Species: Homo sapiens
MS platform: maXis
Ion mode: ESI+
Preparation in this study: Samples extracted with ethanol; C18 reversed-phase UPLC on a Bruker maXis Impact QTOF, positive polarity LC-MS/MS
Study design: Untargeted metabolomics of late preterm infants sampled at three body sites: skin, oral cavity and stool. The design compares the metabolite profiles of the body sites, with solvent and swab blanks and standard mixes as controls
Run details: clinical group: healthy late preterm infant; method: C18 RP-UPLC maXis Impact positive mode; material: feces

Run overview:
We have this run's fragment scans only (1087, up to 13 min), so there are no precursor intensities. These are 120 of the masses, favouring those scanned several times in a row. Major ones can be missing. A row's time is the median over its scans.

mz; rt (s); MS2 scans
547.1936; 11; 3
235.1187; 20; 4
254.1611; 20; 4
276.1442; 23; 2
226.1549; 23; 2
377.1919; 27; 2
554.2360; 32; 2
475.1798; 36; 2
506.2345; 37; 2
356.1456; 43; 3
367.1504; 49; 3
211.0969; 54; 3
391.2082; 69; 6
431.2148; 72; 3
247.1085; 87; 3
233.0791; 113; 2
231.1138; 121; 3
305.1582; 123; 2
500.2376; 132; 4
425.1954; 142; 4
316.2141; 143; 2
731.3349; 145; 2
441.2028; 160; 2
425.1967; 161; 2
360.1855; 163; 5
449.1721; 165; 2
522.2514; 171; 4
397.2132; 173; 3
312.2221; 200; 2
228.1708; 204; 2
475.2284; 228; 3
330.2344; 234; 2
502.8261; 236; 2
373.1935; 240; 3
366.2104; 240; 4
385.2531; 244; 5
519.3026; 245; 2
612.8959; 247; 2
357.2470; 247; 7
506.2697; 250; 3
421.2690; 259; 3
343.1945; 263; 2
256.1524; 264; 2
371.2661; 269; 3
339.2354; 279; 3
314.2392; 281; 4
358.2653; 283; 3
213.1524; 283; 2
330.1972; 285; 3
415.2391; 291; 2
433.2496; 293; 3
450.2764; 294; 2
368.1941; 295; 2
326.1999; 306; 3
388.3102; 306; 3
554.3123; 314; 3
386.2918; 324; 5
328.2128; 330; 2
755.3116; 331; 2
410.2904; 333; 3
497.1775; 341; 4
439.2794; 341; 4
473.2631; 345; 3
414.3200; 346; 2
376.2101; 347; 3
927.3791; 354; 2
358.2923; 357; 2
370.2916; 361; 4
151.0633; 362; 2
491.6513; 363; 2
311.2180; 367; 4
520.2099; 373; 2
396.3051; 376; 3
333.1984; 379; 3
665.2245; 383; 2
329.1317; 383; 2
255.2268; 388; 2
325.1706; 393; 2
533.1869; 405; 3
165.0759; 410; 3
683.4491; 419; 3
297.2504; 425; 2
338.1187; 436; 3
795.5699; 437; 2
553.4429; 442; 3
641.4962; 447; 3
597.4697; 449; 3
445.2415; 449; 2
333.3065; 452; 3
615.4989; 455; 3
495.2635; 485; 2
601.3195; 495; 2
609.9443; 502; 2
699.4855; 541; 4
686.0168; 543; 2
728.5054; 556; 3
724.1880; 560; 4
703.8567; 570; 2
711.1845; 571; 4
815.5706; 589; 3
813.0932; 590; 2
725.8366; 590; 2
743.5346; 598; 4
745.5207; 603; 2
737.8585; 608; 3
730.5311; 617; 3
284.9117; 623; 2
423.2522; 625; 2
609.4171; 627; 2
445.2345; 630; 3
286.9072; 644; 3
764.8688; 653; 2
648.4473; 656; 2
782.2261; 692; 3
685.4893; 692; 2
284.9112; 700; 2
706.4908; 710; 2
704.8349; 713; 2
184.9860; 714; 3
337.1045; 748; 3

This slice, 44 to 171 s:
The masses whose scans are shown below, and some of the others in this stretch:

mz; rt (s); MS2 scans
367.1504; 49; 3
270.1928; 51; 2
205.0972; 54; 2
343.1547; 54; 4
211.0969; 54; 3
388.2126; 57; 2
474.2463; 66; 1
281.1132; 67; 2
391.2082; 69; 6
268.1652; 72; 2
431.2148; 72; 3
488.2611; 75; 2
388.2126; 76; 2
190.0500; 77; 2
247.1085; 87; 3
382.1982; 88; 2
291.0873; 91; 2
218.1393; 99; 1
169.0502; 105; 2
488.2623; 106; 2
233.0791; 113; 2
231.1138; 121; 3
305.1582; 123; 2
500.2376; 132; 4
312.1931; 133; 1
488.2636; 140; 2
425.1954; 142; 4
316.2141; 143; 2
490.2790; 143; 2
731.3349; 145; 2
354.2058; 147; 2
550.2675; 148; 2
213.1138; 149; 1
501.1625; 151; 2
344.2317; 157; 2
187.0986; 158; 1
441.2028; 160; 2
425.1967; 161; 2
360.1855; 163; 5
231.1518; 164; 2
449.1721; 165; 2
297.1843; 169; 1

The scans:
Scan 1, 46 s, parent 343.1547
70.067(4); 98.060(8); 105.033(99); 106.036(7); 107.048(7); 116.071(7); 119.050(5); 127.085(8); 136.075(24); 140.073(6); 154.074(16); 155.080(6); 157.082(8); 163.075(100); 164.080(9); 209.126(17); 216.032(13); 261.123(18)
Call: Tentatively Di(propylene glycol) dibenzoate, CC(COCC(C)OC(=O)c1ccccc1)OC(=O)c1ccccc1 or a related isomer (C20H22O5, [M+H]+).
Fragment ions:
  m/z 163.075 C10H11O2+
  m/z 119.050 C8H7O+
  m/z 107.048 C7H7O+
  m/z 105.033 C7H5O+
Chance of each structure for C20H22O5 [M+H]+:
  0.38 Di(propylene glycol) dibenzoate, CC(COCC(C)OC(=O)c1ccccc1)OC(=O)c1ccccc1
  0.23 2-(2-benzoyloxypropoxy)propyl benzoate, CC(COC(=O)c1ccccc1)OCC(C)OC(=O)c1ccccc1
  0.12 3-(3-benzoyloxypropoxy)propyl benzoate, O=C(OCCCOCCCOC(=O)c1ccccc1)c1ccccc1
  0.03 3-(2-benzoyloxypropoxy)propyl benzoate, CC(COCCCOC(=O)c1ccccc1)OC(=O)c1ccccc1
  0.24 something else

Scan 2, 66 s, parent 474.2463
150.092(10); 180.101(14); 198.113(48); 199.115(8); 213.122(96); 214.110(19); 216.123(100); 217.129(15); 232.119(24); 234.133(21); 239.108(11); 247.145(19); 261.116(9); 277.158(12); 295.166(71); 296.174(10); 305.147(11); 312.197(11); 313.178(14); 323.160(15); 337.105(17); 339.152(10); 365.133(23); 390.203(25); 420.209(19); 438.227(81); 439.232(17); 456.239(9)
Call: Ion C21H36N3O9+, likely [M+H]+ of C21H35N3O9; structure open.
Fragment ions:
  m/z 456.239 C21H34N3O8+ (loss of H2O)
  m/z 438.227 C21H32N3O7+ (loss of 2 H2O)
  m/z 390.203 C20H28N3O5+
  m/z 323.160 C16H23N2O5+
  m/z 312.197 C20H26NO2+
  m/z 247.145 C14H19N2O2+
  m/z 239.108 C16H15O2+
  m/z 234.133 C10H20NO5+
  m/z 232.119 C10H18NO5+
  m/z 216.123 C10H18NO4+
  m/z 213.122 C10H17N2O3+
  m/z 198.113 C10H16NO3+
  m/z 180.101 C10H14NO2+
  m/z 150.092 C9H12NO+
Chance of each structure for C21H35N3O9 [M+H]+:
  0.21 CC(C)C(NCC(=O)C(O)C(O)C(O)CO)C(=O)N1CCCC1C(=O)N1CCCC1C(=O)O (in silico)
  0.79 something else

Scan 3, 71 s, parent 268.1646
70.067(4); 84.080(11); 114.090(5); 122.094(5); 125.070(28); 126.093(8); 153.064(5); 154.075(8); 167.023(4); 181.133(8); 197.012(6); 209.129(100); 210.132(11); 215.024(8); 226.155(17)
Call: Ion C13H22N3O3+, likely [M+H]+ of C13H21N3O3; structure open.
Fragment ions:
  m/z 226.155 C11H20N3O2+ (loss of C2H2O)
  m/z 209.129 C11H17N2O2+ (loss of C2H5NO)
  m/z 181.133 C10H17N2O+ (loss of C3H5NO2)
  m/z 126.093 C7H12NO+
  m/z 125.070 C6H9N2O+
  m/z 122.094 C3H12N3O2+
  m/z 114.090 C6H12NO+
  m/z 84.080 C5H10N+
  m/z 70.067 C4H8N+
Chance of each structure for C13H21N3O3 [M+H]+:
  0.21 CC(=O)NCCCCC1NC(=O)C2CCCN2C1=O (in silico)
  0.79 something else

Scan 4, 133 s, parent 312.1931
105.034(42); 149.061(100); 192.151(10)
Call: Candidate ion formulas, none certain: C15H26N3O4+ 0.19.

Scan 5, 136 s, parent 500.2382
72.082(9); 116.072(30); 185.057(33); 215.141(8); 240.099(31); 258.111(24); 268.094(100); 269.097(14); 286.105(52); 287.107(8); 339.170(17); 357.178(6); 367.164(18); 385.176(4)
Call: By mass alone: 116.072 C5H10NO2+, 72.082 C4H10N+.

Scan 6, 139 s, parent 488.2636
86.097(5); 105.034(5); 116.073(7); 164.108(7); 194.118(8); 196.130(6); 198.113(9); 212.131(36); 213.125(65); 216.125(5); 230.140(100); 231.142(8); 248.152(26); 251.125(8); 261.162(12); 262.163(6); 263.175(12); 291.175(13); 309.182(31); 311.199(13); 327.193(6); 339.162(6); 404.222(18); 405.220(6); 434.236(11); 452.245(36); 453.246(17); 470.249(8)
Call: Ion C22H38N3O9+, likely [M+H]+ of C22H37N3O9; structure open.
Fragment ions:
  m/z 470.249 C22H36N3O8+ (loss of H2O)
  m/z 434.236 C20H36NO9+ (loss of C2H2N2)
  m/z 405.220 C18H33N2O8+ (loss of C4H5NO)
  m/z 404.222 C21H30N3O5+
  m/z 291.175 C21H23O+
  m/z 263.175 C15H23N2O2+
  m/z 251.125 C9H19N2O6+
  m/z 230.140 C11H20NO4+
  m/z 216.125 C10H18NO4+
  m/z 198.113 C10H16NO3+
  m/z 196.130 C6H18N3O4+
  m/z 194.118 C11H16NO2+
  m/z 164.108 C10H14NO+
  m/z 105.034 C7H5O+
  m/z 86.097 C5H12N+
Chance of each structure for C22H37N3O9 [M+H]+:
  0.11 CC(C)CC(NCC(=O)C(O)C(O)C(O)CO)C(=O)N1CCCC1C(=O)N1CCCC1C(=O)O (in silico)
  0.05 CCC(C)C(NCC(=O)C(O)C(O)C(O)CO)C(=O)N1CCCC1C(=O)N1CCCC1C(=O)O (in silico)
  0.84 something else

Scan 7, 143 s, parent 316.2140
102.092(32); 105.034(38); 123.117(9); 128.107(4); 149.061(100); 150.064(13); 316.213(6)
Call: Ion C16H30NO5+, likely [M+H]+ of C16H29NO5; structure open. A better scan would help confirm this.
Fragment ions:
  m/z 316.213 C16H30NO5+ precursor
  m/z 149.061 C9H9O2+
  m/z 128.107 C7H14NO+
  m/z 123.117 C9H15+
  m/z 105.034 C7H5O+
  m/z 102.092 C5H12NO+
Chance of each structure for C16H29NO5 [M+H]+:
  0.09 COC(=O)CCC(=O)OCCN1C(C)(C)CC(O)CC1(C)C
  0.03 CC1(C)CC(OC(=O)CCCC(=O)O)CC(C)(C)N1CCO (in silico)
  0.88 something else

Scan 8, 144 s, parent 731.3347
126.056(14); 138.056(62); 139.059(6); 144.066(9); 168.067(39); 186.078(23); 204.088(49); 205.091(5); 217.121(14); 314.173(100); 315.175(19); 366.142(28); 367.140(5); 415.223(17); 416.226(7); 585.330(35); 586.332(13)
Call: No confident match or formula.

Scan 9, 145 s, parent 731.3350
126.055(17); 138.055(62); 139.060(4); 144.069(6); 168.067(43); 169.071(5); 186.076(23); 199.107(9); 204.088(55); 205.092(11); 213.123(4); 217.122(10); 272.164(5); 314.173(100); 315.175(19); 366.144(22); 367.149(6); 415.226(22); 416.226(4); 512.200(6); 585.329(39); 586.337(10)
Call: Unassigned.

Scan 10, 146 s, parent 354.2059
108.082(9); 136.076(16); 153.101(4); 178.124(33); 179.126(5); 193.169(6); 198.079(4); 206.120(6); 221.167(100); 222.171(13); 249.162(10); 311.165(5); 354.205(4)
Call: Best ion formula, uncertain: C17H28N3O5+. A better scan would help confirm this.
Fragment ions:
  m/z 354.205 C17H28N3O5+ precursor
  m/z 249.162 C14H21N2O2+
  m/z 221.167 C13H21N2O+
  m/z 206.120 C12H16NO2+
  m/z 193.169 C12H21N2+
  m/z 178.124 C11H16NO+
  m/z 153.101 C8H13N2O+
  m/z 136.076 C8H10NO+
  m/z 108.082 C7H10N+

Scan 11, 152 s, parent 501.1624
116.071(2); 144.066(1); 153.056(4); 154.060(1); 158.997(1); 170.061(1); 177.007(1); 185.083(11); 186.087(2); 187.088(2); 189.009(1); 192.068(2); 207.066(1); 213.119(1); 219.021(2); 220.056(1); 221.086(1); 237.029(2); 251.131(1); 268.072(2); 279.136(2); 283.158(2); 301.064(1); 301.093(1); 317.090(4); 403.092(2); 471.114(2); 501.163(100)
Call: Tentatively Kelampayoside A, COc1cc(OC2OC(COC3OCC(O)(CO)C3O)C(O)C(O)C2O)cc(OC)c1OC or a related isomer (C20H30O13, [M+Na]+). A better scan would help confirm this.
Fragment ions:
  m/z 501.163 C20H30NaO13+ precursor
  m/z 471.114 C18H24NaO13+ (loss of C2H6)
  m/z 403.092 C16H19O12+
  m/z 317.090 C13H17O9+
  m/z 251.131 C14H19O4+
  m/z 207.066 C11H11O4+
  m/z 185.083 C9H13O4+
  m/z 153.056 C8H9O3+

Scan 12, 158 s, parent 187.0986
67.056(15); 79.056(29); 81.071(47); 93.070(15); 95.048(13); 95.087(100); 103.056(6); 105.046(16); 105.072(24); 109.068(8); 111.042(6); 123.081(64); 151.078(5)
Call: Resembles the [M+H]+ spectrum of Azelaic acid (O=C(O)CCCCCCCC(=O)O, m/z 189.1121); the precursor differs by -H2. Formula C9H14O4, [M+H]+. The scaffold is a hypothesis.
Fragment ions:
  m/z 123.081 C8H11O+ (loss of CH2O2 + H2O)
  m/z 95.087 C7H11+ (loss of C2H4O4)
  m/z 93.070 C7H9+ (loss of C2H6O4)
  m/z 81.071 C6H9+
  m/z 67.056 C5H7+

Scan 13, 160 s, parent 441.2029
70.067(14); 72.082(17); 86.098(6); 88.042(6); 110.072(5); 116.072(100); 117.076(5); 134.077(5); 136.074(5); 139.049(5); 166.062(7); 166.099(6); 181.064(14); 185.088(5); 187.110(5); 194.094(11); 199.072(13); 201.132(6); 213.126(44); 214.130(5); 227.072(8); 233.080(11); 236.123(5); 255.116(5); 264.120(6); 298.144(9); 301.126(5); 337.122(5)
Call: By mass alone: 116.072 C5H10NO2+, 86.098 C5H12N+, 72.082 C4H10N+, 70.067 C4H8N+.

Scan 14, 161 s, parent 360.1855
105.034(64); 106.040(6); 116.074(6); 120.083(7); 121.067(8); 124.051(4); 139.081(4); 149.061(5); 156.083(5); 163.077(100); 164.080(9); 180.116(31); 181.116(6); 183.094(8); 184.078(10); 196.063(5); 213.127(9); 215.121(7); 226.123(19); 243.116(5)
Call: Best ion formula, uncertain: C20H26NO5+. A better scan would help confirm this.
Fragment ions:
  m/z 243.116 C19H15+
  m/z 226.123 C15H16NO+
  m/z 213.127 C15H17O+
  m/z 163.077 C10H11O2+
  m/z 156.083 C11H10N+
  m/z 149.061 C9H9O2+
  m/z 105.034 C7H5O+

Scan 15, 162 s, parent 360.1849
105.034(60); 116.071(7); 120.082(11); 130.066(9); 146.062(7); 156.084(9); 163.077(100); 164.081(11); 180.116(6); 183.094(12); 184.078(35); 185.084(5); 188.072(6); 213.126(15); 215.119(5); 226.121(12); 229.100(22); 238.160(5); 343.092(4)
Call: Best ion formula, uncertain: C20H26NO5+. A better scan would help confirm this.
Fragment ions:
  m/z 238.160 C17H20N+
  m/z 229.100 C18H13+
  m/z 213.126 C15H17O+
  m/z 188.072 C11H10NO2+
  m/z 184.078 C12H10NO+
  m/z 163.077 C10H11O2+
  m/z 130.066 C9H8N+
  m/z 120.082 C8H10N+
  m/z 116.071 C5H10NO2+
  m/z 105.034 C7H5O+

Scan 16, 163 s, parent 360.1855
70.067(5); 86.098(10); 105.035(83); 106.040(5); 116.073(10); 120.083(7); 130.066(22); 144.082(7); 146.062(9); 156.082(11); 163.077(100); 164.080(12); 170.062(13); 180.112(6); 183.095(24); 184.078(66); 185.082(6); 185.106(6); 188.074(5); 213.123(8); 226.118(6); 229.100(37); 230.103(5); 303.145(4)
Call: Best ion formula, uncertain: C20H26NO5+. A better scan would help confirm this.
Fragment ions:
  m/z 229.100 C18H13+
  m/z 163.077 C10H11O2+
  m/z 156.082 C11H10N+
  m/z 146.062 C9H8NO+
  m/z 144.082 C10H10N+
  m/z 130.066 C9H8N+
  m/z 116.073 C5H10NO2+
  m/z 105.035 C7H5O+
  m/z 86.098 C5H12N+
  m/z 70.067 C4H8N+

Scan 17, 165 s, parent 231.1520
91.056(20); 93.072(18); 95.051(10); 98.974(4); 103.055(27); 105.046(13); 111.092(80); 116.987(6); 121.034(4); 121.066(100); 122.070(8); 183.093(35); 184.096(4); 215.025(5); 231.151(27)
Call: Ion formula C14H19N2O+; adduct and structure open.
Fragment ions:
  m/z 231.151 C14H19N2O+ precursor
  m/z 183.093 C12H11N2+
  m/z 121.066 C8H9O+
  m/z 111.092 C6H11N2+
  m/z 105.046 C6H5N2+
  m/z 103.055 C8H7+
  m/z 95.051 C6H7O+
  m/z 93.072 C7H9+

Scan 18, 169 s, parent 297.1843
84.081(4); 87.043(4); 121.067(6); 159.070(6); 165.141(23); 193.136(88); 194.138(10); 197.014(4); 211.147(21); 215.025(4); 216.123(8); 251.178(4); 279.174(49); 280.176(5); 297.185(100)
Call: Losses from the precursor: H2O to 279.174, C5H8O4 to 165.141.

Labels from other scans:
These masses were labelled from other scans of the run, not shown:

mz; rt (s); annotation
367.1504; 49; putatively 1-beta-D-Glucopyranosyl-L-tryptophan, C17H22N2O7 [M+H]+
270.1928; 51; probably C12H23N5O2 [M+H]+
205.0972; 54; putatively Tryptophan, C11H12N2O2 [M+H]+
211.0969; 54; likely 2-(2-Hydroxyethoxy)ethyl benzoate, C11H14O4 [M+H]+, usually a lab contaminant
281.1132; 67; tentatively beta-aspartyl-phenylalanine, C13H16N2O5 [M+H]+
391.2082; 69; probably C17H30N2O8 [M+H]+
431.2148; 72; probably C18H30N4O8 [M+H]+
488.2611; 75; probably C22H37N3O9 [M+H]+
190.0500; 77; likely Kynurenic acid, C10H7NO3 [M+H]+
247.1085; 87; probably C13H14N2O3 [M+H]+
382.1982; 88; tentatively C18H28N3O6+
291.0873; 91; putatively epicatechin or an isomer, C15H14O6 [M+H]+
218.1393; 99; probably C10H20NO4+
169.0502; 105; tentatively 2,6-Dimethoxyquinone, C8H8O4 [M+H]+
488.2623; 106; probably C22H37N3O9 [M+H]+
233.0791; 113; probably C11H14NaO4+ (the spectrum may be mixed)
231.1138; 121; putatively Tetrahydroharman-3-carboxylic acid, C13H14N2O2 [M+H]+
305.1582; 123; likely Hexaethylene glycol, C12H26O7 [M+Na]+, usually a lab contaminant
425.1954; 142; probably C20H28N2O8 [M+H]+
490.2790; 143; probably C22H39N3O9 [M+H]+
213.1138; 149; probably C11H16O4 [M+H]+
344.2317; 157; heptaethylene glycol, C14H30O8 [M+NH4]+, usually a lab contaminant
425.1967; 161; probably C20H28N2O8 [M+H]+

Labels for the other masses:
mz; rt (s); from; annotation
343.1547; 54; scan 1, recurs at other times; tentatively Di(propylene glycol) dibenzoate or an isomer, C20H22O5 [M+H]+, usually a lab contaminant (perhaps background, or a peak's tail)
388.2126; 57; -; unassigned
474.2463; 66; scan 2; probably C21H35N3O9 [M+H]+
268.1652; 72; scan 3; probably C13H21N3O3 [M+H]+
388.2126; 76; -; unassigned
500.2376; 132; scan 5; unassigned
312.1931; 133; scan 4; unassigned
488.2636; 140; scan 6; probably C22H37N3O9 [M+H]+
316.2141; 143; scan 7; probably C16H29NO5 [M+H]+
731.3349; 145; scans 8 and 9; unassigned
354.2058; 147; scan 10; tentatively C17H28N3O5+
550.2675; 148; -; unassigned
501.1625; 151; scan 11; tentatively Kelampayoside A or an isomer, C20H30O13 [M+Na]+
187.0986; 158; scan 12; probably C9H14O4 [M+H]+
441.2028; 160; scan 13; unassigned
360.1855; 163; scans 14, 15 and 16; tentatively C20H26NO5+
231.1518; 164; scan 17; C14H19N2O+
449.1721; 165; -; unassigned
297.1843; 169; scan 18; unassigned